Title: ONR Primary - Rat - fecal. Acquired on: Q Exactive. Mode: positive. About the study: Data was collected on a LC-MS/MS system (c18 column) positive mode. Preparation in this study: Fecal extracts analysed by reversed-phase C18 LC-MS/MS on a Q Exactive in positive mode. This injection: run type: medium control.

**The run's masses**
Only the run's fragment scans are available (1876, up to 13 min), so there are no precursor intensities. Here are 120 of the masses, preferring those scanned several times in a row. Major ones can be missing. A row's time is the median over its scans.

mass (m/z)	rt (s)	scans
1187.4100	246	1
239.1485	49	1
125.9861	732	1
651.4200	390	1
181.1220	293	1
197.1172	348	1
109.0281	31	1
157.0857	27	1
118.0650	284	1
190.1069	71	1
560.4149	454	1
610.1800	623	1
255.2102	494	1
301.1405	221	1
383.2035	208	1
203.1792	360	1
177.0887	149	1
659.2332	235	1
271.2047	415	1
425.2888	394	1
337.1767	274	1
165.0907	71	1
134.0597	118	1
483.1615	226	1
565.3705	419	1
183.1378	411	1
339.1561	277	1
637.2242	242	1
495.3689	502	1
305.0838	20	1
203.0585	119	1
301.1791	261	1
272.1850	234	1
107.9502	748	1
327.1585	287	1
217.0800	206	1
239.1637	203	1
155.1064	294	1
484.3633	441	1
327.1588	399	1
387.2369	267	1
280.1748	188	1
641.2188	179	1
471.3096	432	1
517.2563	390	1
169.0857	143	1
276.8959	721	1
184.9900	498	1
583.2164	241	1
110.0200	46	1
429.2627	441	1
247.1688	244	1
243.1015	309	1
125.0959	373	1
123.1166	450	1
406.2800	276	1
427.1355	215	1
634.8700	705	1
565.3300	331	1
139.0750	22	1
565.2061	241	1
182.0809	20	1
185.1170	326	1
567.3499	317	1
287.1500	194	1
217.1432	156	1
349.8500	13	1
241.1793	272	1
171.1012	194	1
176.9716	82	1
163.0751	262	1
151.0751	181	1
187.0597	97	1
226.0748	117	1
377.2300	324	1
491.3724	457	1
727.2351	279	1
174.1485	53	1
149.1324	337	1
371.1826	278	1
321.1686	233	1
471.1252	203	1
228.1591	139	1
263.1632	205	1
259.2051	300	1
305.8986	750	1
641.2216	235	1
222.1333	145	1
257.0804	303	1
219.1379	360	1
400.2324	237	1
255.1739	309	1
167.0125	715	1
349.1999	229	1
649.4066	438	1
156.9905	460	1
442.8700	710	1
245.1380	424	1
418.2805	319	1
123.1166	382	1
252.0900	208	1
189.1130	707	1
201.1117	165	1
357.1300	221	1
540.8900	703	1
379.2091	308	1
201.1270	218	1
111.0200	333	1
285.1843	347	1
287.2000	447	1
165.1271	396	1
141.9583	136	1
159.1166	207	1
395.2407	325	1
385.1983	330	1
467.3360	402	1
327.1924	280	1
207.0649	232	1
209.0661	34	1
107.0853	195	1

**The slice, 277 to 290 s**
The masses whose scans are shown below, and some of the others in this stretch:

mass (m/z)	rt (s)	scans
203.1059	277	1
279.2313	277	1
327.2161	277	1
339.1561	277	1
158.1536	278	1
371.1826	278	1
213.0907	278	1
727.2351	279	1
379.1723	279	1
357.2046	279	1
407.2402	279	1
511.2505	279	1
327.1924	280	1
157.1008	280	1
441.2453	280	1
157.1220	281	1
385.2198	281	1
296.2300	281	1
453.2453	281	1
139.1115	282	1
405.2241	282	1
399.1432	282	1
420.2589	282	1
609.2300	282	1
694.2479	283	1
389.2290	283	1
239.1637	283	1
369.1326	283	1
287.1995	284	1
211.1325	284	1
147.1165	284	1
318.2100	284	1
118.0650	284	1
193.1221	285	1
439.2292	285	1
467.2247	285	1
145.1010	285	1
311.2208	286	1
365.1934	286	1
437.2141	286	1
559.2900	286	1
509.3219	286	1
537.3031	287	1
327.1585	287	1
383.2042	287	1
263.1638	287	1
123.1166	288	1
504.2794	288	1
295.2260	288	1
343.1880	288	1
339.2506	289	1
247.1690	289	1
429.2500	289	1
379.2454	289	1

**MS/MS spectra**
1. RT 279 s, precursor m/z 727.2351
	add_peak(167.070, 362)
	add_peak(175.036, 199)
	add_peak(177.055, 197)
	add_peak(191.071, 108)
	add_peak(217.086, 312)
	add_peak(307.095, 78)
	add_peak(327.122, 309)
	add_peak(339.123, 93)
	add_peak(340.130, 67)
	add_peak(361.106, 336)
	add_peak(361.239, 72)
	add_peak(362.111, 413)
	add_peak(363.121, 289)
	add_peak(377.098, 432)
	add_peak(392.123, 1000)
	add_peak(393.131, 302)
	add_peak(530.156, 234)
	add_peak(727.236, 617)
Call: Ion C38H40NaO13+, likely [M+Na]+ of C38H40O13; structure open. Confidence 0.95.
Peak formulas, by exact mass:
m/z 727.236 C38H40NaO13+ precursor
m/z 530.156 C30H26O9+•
m/z 393.131 C21H22NaO6+
m/z 392.123 C21H21NaO6+•
m/z 363.121 C20H20NaO5+
m/z 361.106 C22H17O5+
m/z 339.123 C20H19O5+
m/z 327.122 C19H19O5+
m/z 307.095 C17H16NaO4+
m/z 217.086 C13H13O3+
m/z 191.071 C11H11O3+
m/z 177.055 C10H9O3+
m/z 175.036 C8H8NaO3+
m/z 167.070 C9H11O3+

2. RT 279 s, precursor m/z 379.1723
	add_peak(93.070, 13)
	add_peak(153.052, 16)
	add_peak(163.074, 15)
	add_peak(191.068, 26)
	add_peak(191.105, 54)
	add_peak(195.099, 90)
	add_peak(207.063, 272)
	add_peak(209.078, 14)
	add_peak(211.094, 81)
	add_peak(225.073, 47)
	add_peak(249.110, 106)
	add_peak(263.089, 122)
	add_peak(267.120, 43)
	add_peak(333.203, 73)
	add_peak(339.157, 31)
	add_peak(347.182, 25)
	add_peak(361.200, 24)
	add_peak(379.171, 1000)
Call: Ion C18H28NaO7+, likely [M+Na]+ of C18H28O7; structure open. Confidence 0.89.
Peak formulas, by exact mass:
m/z 379.171 C18H28NaO7+ precursor
m/z 267.120 C12H20NaO5+
m/z 263.089 C12H16NaO5+
m/z 249.110 C12H18NaO4+
m/z 225.073 C9H14NaO5+
m/z 211.094 C9H16NaO4+
m/z 209.078 C9H14NaO4+
m/z 207.063 C9H12NaO4+
m/z 195.099 C9H16NaO3+
m/z 191.105 C10H16NaO2+
m/z 191.068 C9H12NaO3+
m/z 163.074 C8H12NaO2+
m/z 153.052 C6H10NaO3+
m/z 93.070 C7H9+

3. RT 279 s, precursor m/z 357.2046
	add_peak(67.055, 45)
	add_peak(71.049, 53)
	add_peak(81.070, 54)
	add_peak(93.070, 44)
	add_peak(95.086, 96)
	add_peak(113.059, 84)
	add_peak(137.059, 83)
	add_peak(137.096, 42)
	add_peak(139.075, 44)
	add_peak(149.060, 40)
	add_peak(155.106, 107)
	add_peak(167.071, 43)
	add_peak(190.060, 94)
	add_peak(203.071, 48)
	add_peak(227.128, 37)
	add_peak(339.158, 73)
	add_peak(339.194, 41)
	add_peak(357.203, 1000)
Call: Mass differences fit H2O to 339.194. Low-mass fragments fit 167.071 C9H11O3+, 155.106 C9H15O2+, 137.096 C9H13O+, 113.059 C6H9O2+, 95.086 C7H11+, 93.070 C7H9+, 81.070 C6H9+, 71.049 C4H7O+, 67.055 C5H7+.

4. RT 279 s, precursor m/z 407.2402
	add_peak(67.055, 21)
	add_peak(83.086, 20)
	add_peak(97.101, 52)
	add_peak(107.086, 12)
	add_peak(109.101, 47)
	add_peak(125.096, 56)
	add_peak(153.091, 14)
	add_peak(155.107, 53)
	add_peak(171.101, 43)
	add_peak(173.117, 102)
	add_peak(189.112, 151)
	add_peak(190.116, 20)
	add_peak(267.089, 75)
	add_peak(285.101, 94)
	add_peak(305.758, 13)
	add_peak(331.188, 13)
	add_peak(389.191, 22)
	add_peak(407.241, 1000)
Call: Ion formula probably C21H36NaO6+. Another ion of the same compound would help confirm this. Confidence 0.79.
Peak formulas, by exact mass:
m/z 407.241 C21H36NaO6+ precursor
m/z 331.188 C18H28NaO4+ (C3H8O2 lost)
m/z 189.112 C9H17O4+
m/z 173.117 C9H17O3+
m/z 171.101 C9H15O3+
m/z 155.107 C9H15O2+
m/z 153.091 C9H13O2+
m/z 125.096 C8H13O+
m/z 109.101 C8H13+
m/z 107.086 C8H11+
m/z 97.101 C7H13+
m/z 83.086 C6H11+
m/z 67.055 C5H7+

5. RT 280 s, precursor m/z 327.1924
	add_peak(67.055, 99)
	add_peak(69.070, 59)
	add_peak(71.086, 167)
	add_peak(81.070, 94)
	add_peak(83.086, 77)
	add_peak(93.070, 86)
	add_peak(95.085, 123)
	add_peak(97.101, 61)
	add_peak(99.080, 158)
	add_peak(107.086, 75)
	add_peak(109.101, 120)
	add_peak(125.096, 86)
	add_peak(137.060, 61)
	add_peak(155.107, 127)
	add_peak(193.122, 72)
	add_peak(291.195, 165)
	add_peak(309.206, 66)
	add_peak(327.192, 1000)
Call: Ion formula C19H28NaO3+; adduct and structure open. Another ion of the same compound would help confirm this. Confidence 0.97.
Peak formulas, by exact mass:
m/z 327.192 C19H28NaO3+ precursor
m/z 291.195 C18H27O3+ (CHNa lost)
m/z 193.122 C12H17O2+
m/z 155.107 C9H15O2+
m/z 137.060 C8H9O2+
m/z 125.096 C8H13O+
m/z 109.101 C8H13+
m/z 107.086 C8H11+
m/z 99.080 C6H11O+
m/z 97.101 C7H13+
m/z 95.085 C7H11+
m/z 93.070 C7H9+
m/z 83.086 C6H11+
m/z 81.070 C6H9+
m/z 71.086 C5H11+
m/z 69.070 C5H9+
m/z 67.055 C5H7+

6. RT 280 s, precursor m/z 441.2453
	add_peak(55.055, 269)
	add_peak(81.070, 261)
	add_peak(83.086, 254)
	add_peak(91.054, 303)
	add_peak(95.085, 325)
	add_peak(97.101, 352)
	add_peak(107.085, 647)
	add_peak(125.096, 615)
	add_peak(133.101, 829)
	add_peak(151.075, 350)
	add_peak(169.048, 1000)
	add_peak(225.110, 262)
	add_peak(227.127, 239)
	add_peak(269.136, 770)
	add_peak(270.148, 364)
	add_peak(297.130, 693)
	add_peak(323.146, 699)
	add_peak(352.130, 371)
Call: Low-mass fragments fit 133.101 C10H13+, 125.096 C8H13O+, 107.085 C8H11+, 97.101 C7H13+, 95.085 C7H11+, 91.054 C7H7+, 83.086 C6H11+, 81.070 C6H9+, 55.055 C4H7+. Commonly read as 91.054 (benzyl or tropylium), though other structures fit. Tentative formulas, best first: C21H38NaO8+, score 0.44.

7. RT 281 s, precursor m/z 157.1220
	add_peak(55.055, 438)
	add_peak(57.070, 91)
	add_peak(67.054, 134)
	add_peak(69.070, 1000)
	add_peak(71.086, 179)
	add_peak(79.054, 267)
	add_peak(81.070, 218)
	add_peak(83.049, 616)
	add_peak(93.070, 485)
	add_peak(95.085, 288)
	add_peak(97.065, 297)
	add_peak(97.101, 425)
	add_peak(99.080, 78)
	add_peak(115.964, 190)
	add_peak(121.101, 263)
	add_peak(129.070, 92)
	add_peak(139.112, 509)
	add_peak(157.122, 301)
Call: Ion C9H17O2+, likely [M+H]+ of C9H16O2; structure open. Confidence 0.93.
Candidates for C9H16O2 [M+H]+, with the chance of each:
Hept-trans-2-en-1-yl acetate, CCCCC=CCOC(C)=O, p=7%
hex-2-en-1-yl propanoate, CCCC=CCOC(=O)CC, p=6%
Delta-nonalactone, CCCCC1CCCC(=O)O1, p=4%
Allyl hexanoate, C=CCOC(=O)CCCCC, p=3%
not listed, p=80%
Peak formulas, by exact mass:
m/z 157.122 C9H17O2+ precursor
m/z 139.112 C9H15O+ (H2O lost)
m/z 121.101 C9H13+ (2 H2O lost)
m/z 99.080 C6H11O+ (C3H6O lost)
m/z 97.101 C7H13+ (C2H4O2 lost)
m/z 97.065 C6H9O+ (C3H8O lost)
m/z 95.085 C7H11+ (C2H6O2 lost)
m/z 93.070 C7H9+
m/z 83.049 C5H7O+ (C4H10O lost)
m/z 81.070 C6H9+ (C3H8O2 lost)
m/z 79.054 C6H7+
m/z 71.086 C5H11+ (C4H6O2 lost)
m/z 69.070 C5H9+ (C4H8O2 lost)
m/z 67.054 C5H7+ (C4H10O2 lost)
m/z 57.070 C4H9+
m/z 55.055 C4H7+

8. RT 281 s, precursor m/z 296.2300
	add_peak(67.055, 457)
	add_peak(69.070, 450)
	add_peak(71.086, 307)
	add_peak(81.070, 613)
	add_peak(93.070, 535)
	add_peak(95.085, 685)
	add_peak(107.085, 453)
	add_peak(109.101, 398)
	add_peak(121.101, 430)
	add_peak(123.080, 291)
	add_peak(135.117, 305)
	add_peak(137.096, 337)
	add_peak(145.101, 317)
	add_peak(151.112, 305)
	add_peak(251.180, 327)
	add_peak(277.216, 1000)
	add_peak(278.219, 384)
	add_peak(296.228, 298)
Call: A weak lead: FA 18:3;O, C18H30O3, [M+H]+. What was isolated is the M+1 isotope of that ion. Confidence 0.53.

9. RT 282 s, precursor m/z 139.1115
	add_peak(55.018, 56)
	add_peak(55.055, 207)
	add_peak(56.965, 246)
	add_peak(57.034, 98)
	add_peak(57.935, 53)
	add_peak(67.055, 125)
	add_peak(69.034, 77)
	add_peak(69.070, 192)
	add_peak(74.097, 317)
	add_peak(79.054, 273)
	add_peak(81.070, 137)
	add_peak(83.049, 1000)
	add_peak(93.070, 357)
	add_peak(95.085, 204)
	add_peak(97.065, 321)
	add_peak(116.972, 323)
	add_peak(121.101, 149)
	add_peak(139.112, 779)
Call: Elutes with scan 7, and the two masses fit one molecule, C9H16O2, as [M+H]+ there and [M+H-H2O]+ here. That would make the ion C9H15O+.
Peak formulas, by exact mass:
m/z 139.112 C9H15O+ precursor
m/z 121.101 C9H13+ (H2O lost)
m/z 97.065 C6H9O+ (C3H6 lost)
m/z 95.085 C7H11+ (C2H4O lost)
m/z 93.070 C7H9+ (C2H6O lost)
m/z 83.049 C5H7O+ (C4H8 lost)
m/z 81.070 C6H9+ (C3H6O lost)
m/z 79.054 C6H7+ (C3H8O lost)
m/z 69.070 C5H9+ (C4H6O lost)
m/z 69.034 C4H5O+ (C5H10 lost)
m/z 67.055 C5H7+ (C4H8O lost)
m/z 57.034 C3H5O+ (C6H10 lost)
m/z 55.055 C4H7+ (C5H8O lost)
m/z 55.018 C3H3O+ (C6H12 lost)

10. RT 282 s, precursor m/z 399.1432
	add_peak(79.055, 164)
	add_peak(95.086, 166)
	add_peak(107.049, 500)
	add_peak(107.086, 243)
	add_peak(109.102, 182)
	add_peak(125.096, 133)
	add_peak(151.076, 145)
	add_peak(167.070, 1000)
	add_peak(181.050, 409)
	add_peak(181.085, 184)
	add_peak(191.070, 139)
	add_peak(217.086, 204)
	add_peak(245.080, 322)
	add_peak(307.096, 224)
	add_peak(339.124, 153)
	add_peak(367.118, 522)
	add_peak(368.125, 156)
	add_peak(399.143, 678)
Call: Ion formula C22H23O7+; adduct and structure open. Confidence 0.99.
Candidates, with the chance of each:
COc1cc(C=C2C(=O)OCC2Cc2cc(OC)c(O)c(OC)c2)cc(OC)c1O as [M+H-H2O]+ (in silico), p=8%
Ciwujiatone, COc1cc(C(=O)C2COC(c3cc(OC)c(O)c(OC)c3)C2CO)cc(OC)c1O as [M+H-2H2O]+, p=7%
not listed, p=85%
Peak formulas, by exact mass:
m/z 399.143 C22H23O7+ precursor
m/z 368.125 C21H20O6+•
m/z 367.118 C21H19O6+ (CH4O lost)
m/z 307.096 C19H15O4+ (C3H8O3 lost)
m/z 245.080 C14H13O4+
m/z 217.086 C13H13O3+
m/z 191.070 C11H11O3+
m/z 181.085 C10H13O3+
m/z 181.050 C9H9O4+
m/z 167.070 C9H11O3+
m/z 151.076 C9H11O2+
m/z 125.096 C8H13O+
m/z 109.102 C8H13+
m/z 107.086 C8H11+
m/z 107.049 C7H7O+
m/z 95.086 C7H11+
m/z 79.055 C6H7+

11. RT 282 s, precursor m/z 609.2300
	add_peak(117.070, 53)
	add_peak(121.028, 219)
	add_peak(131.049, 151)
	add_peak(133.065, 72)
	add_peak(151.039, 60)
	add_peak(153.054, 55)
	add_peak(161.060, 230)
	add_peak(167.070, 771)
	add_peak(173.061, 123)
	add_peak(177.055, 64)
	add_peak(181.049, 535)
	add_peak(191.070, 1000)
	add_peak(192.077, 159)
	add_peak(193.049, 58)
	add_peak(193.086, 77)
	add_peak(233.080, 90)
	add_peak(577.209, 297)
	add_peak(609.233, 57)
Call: Ion formula probably C33H37O11+. Confidence 0.51.
Peak formulas, by exact mass:
m/z 609.233 C33H37O11+ precursor
m/z 233.080 C13H13O4+
m/z 193.086 C11H13O3+
m/z 193.049 C10H9O4+
m/z 192.077 C11H12O3+•
m/z 191.070 C11H11O3+
m/z 181.049 C9H9O4+
m/z 177.055 C10H9O3+
m/z 167.070 C9H11O3+
m/z 161.060 C10H9O2+
m/z 153.054 C8H9O3+
m/z 151.039 C8H7O3+
m/z 133.065 C9H9O+
m/z 131.049 C9H7O+
m/z 121.028 C7H5O2+
m/z 117.070 C9H9+

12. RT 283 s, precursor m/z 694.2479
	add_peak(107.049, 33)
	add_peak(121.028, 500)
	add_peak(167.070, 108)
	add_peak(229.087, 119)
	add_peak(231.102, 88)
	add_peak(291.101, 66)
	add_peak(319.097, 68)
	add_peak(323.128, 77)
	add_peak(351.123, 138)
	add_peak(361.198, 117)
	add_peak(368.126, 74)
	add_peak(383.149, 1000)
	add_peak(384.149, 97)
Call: Ion C36H40NO13+, likely [M+NH4]+ of C36H36O13; structure open. Confidence 0.93.
Peak formulas, by exact mass:
m/z 384.149 C14H26NO11+
m/z 383.149 C22H23O6+
m/z 351.123 C21H19O5+
m/z 323.128 C20H19O4+
m/z 319.097 C20H15O4+
m/z 291.101 C19H15O3+
m/z 231.102 C14H15O3+
m/z 167.070 C9H11O3+
m/z 121.028 C7H5O2+

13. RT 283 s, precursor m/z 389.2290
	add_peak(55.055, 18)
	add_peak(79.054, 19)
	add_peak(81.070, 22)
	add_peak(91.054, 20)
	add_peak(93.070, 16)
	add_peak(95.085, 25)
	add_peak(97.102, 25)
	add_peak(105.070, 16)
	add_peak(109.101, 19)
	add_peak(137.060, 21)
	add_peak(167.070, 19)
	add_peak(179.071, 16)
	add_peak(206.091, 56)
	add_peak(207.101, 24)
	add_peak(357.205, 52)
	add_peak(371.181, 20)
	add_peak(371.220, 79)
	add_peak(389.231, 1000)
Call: Ion C21H34NaO5+, likely [M+Na]+ of C21H34O5; structure open. Confidence 0.94. Class: Fatty Acyls.
Peak formulas, by exact mass:
m/z 389.231 C21H34NaO5+ precursor
m/z 207.101 C12H15O3+
m/z 179.071 C10H11O3+
m/z 167.070 C9H11O3+
m/z 137.060 C8H9O2+
m/z 109.101 C8H13+
m/z 105.070 C8H9+
m/z 97.102 C7H13+
m/z 95.085 C7H11+
m/z 93.070 C7H9+
m/z 91.054 C7H7+
m/z 81.070 C6H9+
m/z 79.054 C6H7+
m/z 55.055 C4H7+

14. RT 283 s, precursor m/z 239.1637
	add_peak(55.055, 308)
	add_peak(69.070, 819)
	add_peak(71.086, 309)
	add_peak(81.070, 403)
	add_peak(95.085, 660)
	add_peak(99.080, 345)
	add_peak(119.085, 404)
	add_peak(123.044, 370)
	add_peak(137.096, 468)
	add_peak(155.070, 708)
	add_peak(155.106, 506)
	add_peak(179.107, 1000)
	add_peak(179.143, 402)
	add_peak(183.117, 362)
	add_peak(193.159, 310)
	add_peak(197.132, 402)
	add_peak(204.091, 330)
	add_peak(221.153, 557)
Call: Ion formula C14H23O3+; adduct and structure open. Confidence 0.97.
Peak formulas, by exact mass:
m/z 221.153 C14H21O2+ (H2O lost)
m/z 193.159 C13H21O+ (CH2O2 lost)
m/z 179.143 C12H19O+ (C2H4O2 lost)
m/z 179.107 C11H15O2+ (C3H8O lost)
m/z 155.106 C9H15O2+ (C5H8O lost)
m/z 155.070 C8H11O3+ (C6H12 lost)
m/z 137.096 C9H13O+
m/z 123.044 C7H7O2+
m/z 119.085 C9H11+
m/z 99.080 C6H11O+
m/z 95.085 C7H11+
m/z 81.070 C6H9+
m/z 71.086 C5H11+
m/z 69.070 C5H9+
m/z 55.055 C4H7+

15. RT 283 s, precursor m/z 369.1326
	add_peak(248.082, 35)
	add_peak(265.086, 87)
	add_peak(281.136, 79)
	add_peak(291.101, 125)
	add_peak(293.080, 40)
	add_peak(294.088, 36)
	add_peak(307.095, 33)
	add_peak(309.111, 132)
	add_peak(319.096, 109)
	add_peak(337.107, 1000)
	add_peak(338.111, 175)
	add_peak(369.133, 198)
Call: Ion formula C21H21O6+; adduct and structure open. Confidence 1.00.
Peak formulas, by exact mass:
m/z 369.133 C21H21O6+ precursor
m/z 337.107 C20H17O5+ (CH4O lost)
m/z 319.096 C20H15O4+
m/z 309.111 C19H17O4+ (C2H4O2 lost)
m/z 293.080 C18H13O4+ (C3H8O2 lost)
m/z 291.101 C19H15O3+ (C2H6O3 lost)
m/z 265.086 C17H13O3+

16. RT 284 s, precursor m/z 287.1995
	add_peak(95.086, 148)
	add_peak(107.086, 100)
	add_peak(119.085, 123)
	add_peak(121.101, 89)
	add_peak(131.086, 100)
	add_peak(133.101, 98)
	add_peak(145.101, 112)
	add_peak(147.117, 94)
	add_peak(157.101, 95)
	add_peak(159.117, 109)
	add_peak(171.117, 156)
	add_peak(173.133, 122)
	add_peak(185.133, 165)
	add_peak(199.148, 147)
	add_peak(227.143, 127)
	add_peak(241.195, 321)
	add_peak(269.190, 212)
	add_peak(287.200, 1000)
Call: Ion formula C19H27O2+; adduct and structure open. Confidence 1.00.
Peak formulas, by exact mass:
m/z 287.200 C19H27O2+ precursor
m/z 269.190 C19H25O+ (H2O lost)
m/z 241.195 C18H25+ (CH2O2 lost)
m/z 227.143 C16H19O+ (C3H8O lost)
m/z 199.148 C15H19+ (C4H8O2 lost)
m/z 185.133 C14H17+
m/z 173.133 C13H17+
m/z 171.117 C13H15+
m/z 159.117 C12H15+
m/z 157.101 C12H13+
m/z 147.117 C11H15+
m/z 145.101 C11H13+
m/z 133.101 C10H13+
m/z 131.086 C10H11+
m/z 121.101 C9H13+
m/z 119.085 C9H11+
m/z 107.086 C8H11+
m/z 95.086 C7H11+

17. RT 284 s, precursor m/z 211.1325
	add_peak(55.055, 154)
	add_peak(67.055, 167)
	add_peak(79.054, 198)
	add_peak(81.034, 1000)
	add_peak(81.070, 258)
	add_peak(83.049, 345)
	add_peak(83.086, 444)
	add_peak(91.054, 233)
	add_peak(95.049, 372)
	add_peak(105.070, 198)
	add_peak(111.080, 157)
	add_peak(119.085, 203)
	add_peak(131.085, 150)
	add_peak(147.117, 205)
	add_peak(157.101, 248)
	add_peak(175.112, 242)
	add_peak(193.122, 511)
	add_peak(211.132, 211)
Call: Ion formula C12H19O3+; adduct and structure open. Confidence 1.00.
Peak formulas, by exact mass:
m/z 211.132 C12H19O3+ precursor
m/z 193.122 C12H17O2+ (H2O lost)
m/z 175.112 C12H15O+ (2 H2O lost)
m/z 157.101 C12H13+ (3 H2O lost)
m/z 147.117 C11H15+ (CH2O2 + H2O lost)
m/z 131.085 C10H11+
m/z 119.085 C9H11+ (C3H8O3 lost)
m/z 111.080 C7H11O+
m/z 105.070 C8H9+
m/z 95.049 C6H7O+
m/z 91.054 C7H7+
m/z 83.086 C6H11+
m/z 83.049 C5H7O+
m/z 81.070 C6H9+
m/z 81.034 C5H5O+
m/z 79.054 C6H7+
m/z 67.055 C5H7+
m/z 55.055 C4H7+

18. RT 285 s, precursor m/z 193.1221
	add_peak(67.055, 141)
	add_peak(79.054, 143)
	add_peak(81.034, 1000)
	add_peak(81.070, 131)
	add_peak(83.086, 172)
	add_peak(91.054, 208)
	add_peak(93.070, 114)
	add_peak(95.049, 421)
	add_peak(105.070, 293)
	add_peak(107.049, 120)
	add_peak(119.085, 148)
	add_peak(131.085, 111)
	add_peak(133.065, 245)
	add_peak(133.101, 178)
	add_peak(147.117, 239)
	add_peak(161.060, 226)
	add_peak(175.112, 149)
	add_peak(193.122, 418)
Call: Ion formula C12H17O2+; adduct and structure open. Confidence 1.00.
Peak formulas, by exact mass:
m/z 193.122 C12H17O2+ precursor
m/z 175.112 C12H15O+ (H2O lost)
m/z 147.117 C11H15+ (CH2O2 lost)
m/z 133.101 C10H13+ (C2H4O2 lost)
m/z 133.065 C9H9O+ (C3H8O lost)
m/z 131.085 C10H11+ (C2H6O2 lost)
m/z 119.085 C9H11+ (C3H6O2 lost)
m/z 107.049 C7H7O+ (C5H10O lost)
m/z 105.070 C8H9+ (C4H8O2 lost)
m/z 95.049 C6H7O+ (C6H10O lost)
m/z 93.070 C7H9+
m/z 91.054 C7H7+
m/z 83.086 C6H11+
m/z 81.070 C6H9+
m/z 81.034 C5H5O+
m/z 79.054 C6H7+
m/z 67.055 C5H7+

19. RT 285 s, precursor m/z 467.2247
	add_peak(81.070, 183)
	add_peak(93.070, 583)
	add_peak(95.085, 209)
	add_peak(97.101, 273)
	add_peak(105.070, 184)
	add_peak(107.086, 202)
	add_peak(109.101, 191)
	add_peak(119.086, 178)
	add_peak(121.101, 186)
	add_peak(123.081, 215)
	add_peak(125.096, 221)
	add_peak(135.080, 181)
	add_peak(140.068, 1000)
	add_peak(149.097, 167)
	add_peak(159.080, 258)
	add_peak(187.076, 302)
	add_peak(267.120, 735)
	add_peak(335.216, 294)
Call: Low-mass fragments fit 135.080 C9H11O+, 125.096 C8H13O+, 123.081 C8H11O+, 121.101 C9H13+, 119.086 C9H11+, 109.101 C8H13+, 107.086 C8H11+, 105.070 C8H9+, 97.101 C7H13+, 95.085 C7H11+, 93.070 C7H9+, 81.070 C6H9+.

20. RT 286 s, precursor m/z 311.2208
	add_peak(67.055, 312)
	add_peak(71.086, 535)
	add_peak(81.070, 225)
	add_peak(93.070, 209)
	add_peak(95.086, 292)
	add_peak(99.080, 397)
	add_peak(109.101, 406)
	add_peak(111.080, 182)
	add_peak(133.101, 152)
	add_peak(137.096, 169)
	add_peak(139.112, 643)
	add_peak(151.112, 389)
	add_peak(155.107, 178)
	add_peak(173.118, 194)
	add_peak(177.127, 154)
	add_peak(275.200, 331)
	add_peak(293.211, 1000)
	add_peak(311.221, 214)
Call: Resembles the [M+H]+ spectrum of FA 18:3;O (m/z 295.2268); the precursor differs by +O. Likely C18H30O4, observed as [M+H]+. Treat the relationship as a lead only.
Peak formulas, by exact mass:
m/z 311.221 C18H31O4+ precursor
m/z 293.211 C18H29O3+ (H2O lost)
m/z 177.127 C12H17O+
m/z 151.112 C10H15O+
m/z 139.112 C9H15O+
m/z 137.096 C9H13O+
m/z 133.101 C10H13+
m/z 111.080 C7H11O+
m/z 109.101 C8H13+
m/z 99.080 C6H11O+
m/z 95.086 C7H11+
m/z 93.070 C7H9+
m/z 81.070 C6H9+
m/z 71.086 C5H11+
m/z 67.055 C5H7+

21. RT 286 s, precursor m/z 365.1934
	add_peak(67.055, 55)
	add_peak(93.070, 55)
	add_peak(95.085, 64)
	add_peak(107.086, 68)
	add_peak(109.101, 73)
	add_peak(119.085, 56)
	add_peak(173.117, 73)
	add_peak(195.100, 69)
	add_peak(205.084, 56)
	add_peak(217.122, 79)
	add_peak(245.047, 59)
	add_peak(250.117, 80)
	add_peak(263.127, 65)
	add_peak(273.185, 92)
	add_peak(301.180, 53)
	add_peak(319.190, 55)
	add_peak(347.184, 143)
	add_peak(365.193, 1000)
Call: Mass differences fit H2O to 347.184, CH2O2 to 319.190. Low-mass fragments fit 173.117 C9H17O3+, 119.085 C9H11+, 109.101 C8H13+, 107.086 C8H11+, 95.085 C7H11+, 93.070 C7H9+, 67.055 C5H7+.

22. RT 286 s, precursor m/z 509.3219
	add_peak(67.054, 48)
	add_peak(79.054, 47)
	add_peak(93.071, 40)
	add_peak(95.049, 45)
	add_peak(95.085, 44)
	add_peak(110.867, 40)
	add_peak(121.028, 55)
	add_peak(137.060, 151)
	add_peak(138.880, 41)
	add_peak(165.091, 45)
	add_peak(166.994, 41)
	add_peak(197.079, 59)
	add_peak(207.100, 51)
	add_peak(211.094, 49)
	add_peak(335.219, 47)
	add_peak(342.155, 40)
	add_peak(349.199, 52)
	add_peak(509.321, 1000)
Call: Low-mass fragments fit 165.091 C10H13O2+, 137.060 C8H9O2+, 95.085 C7H11+, 95.049 C6H7O+, 79.054 C6H7+, 67.054 C5H7+.

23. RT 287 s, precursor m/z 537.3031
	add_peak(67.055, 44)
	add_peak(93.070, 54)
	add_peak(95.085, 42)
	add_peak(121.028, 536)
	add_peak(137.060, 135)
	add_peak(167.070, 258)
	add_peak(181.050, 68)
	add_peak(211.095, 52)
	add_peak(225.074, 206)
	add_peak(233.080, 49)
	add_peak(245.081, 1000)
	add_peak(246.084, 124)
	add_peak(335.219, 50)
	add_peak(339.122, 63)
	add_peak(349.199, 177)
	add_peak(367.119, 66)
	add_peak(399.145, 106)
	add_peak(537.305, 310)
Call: Low-mass fragments fit 167.070 C9H11O3+, 137.060 C8H9O2+, 93.070 C7H9+.

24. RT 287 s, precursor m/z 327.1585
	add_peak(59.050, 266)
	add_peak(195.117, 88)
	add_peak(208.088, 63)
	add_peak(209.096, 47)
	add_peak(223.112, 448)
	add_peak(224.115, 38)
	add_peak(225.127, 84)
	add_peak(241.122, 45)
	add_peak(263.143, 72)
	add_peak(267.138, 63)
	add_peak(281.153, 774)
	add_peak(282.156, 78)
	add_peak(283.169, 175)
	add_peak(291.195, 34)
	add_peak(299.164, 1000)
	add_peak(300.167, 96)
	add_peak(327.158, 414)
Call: Ion formula C20H23O4+; adduct and structure open. Confidence 1.00.
Peak formulas, by exact mass:
m/z 327.158 C20H23O4+ precursor
m/z 299.164 C19H23O3+ (CO lost)
m/z 283.169 C19H23O2+ (CO2 lost)
m/z 281.153 C19H21O2+ (CH2O2 lost)
m/z 267.138 C18H19O2+ (C2H4O2 lost)
m/z 263.143 C19H19O+ (CH2O2 + H2O lost)
m/z 241.122 C16H17O2+ (C4H6O2 lost)
m/z 225.127 C16H17O+
m/z 223.112 C16H15O+
m/z 209.096 C15H13O+
m/z 195.117 C15H15+
m/z 59.050 C3H7O+

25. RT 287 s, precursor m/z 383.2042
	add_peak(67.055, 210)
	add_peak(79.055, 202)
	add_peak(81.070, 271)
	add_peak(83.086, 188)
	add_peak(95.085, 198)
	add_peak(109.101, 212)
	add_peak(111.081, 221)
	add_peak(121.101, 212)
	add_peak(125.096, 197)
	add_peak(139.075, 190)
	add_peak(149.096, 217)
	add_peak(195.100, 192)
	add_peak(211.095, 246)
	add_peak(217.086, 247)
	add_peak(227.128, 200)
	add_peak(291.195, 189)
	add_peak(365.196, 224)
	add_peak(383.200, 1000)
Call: Low-mass fragments fit 149.096 C10H13O+, 139.075 C8H11O2+, 125.096 C8H13O+, 121.101 C9H13+, 111.081 C7H11O+, 109.101 C8H13+, 95.085 C7H11+, 83.086 C6H11+, 81.070 C6H9+, 79.055 C6H7+, 67.055 C5H7+.

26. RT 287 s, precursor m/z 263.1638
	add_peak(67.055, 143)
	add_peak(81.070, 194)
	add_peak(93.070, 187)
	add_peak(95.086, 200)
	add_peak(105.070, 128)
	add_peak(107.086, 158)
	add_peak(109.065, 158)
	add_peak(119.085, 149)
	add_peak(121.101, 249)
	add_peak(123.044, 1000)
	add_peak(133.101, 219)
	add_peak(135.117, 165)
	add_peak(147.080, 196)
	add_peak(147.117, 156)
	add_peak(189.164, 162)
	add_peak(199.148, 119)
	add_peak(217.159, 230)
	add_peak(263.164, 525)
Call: Ion formula C16H23O3+; adduct and structure open. Confidence 0.99.
Peak formulas, by exact mass:
m/z 263.164 C16H23O3+ precursor
m/z 217.159 C15H21O+ (CH2O2 lost)
m/z 199.148 C15H19+ (CH2O2 + H2O lost)
m/z 189.164 C14H21+ (C2H2O3 lost)
m/z 147.117 C11H15+
m/z 147.080 C10H11O+
m/z 135.117 C10H15+
m/z 133.101 C10H13+
m/z 123.044 C7H7O2+
m/z 121.101 C9H13+
m/z 119.085 C9H11+
m/z 109.065 C7H9O+
m/z 107.086 C8H11+
m/z 105.070 C8H9+
m/z 95.086 C7H11+
m/z 93.070 C7H9+
m/z 81.070 C6H9+
m/z 67.055 C5H7+

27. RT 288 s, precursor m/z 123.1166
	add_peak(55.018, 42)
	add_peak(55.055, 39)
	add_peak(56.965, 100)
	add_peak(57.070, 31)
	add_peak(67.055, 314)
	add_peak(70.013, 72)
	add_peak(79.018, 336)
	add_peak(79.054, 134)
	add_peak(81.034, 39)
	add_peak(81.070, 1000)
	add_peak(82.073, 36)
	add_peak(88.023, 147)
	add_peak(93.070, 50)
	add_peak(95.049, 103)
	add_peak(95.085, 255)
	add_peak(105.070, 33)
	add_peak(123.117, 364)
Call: Ion formula probably C9H15+. May be an in-source fragment. Confidence 0.80.
Peak formulas, by exact mass:
m/z 123.117 C9H15+ precursor
m/z 95.085 C7H11+ (C2H4 lost)
m/z 93.070 C7H9+ (C2H6 lost)
m/z 81.070 C6H9+ (C3H6 lost)
m/z 79.054 C6H7+ (C3H8 lost)
m/z 67.055 C5H7+ (C4H8 lost)

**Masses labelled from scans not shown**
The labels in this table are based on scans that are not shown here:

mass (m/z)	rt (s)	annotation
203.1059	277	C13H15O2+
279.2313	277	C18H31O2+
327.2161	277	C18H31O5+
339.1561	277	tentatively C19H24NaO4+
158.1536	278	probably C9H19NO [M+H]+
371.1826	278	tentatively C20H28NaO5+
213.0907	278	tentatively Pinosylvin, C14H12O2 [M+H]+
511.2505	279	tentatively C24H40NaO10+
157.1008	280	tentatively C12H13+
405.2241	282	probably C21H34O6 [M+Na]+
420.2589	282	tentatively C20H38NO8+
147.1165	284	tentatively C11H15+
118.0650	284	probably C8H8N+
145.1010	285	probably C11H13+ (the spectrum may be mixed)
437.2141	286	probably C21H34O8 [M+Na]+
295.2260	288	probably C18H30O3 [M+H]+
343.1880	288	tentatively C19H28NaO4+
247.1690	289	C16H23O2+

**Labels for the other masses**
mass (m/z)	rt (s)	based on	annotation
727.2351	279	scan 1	probably C38H40O13 [M+Na]+
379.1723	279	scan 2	probably C18H28O7 [M+Na]+
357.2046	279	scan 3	no label
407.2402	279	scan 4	tentatively C21H36NaO6+
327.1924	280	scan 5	probably C19H28NaO3+
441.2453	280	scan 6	no label
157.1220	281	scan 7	probably C9H16O2 [M+H]+
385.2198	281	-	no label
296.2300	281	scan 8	perhaps an isotope peak of C18H31O3+
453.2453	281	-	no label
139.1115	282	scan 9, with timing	probably [M+H-H2O]+ of the molecule that gives 157.1220 (C9H16O2)
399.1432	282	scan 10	C22H23O7+
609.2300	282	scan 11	tentatively C33H37O11+
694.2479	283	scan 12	probably C36H36O13 [M+NH4]+
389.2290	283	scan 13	probably C21H34O5 [M+Na]+
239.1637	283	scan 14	C14H23O3+
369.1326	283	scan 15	C21H21O6+
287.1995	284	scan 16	C19H27O2+
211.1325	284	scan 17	C12H19O3+
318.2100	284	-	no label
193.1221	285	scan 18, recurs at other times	C12H17O2+ (perhaps background, or a peak's tail)
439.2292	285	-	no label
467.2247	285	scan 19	no label
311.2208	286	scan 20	probably C18H30O4 [M+H]+
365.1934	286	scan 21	no label
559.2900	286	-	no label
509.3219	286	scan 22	no label
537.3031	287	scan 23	no label
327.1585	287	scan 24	C20H23O4+
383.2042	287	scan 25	no label
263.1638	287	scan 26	C16H23O3+
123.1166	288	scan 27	tentatively C9H15+
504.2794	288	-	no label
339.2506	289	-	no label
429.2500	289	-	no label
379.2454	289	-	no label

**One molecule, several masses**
- At 281 s, 2 masses probably come from one molecule, C9H16O2: 157.1220 [M+H]+ and 139.1115 [M+H-H2O]+.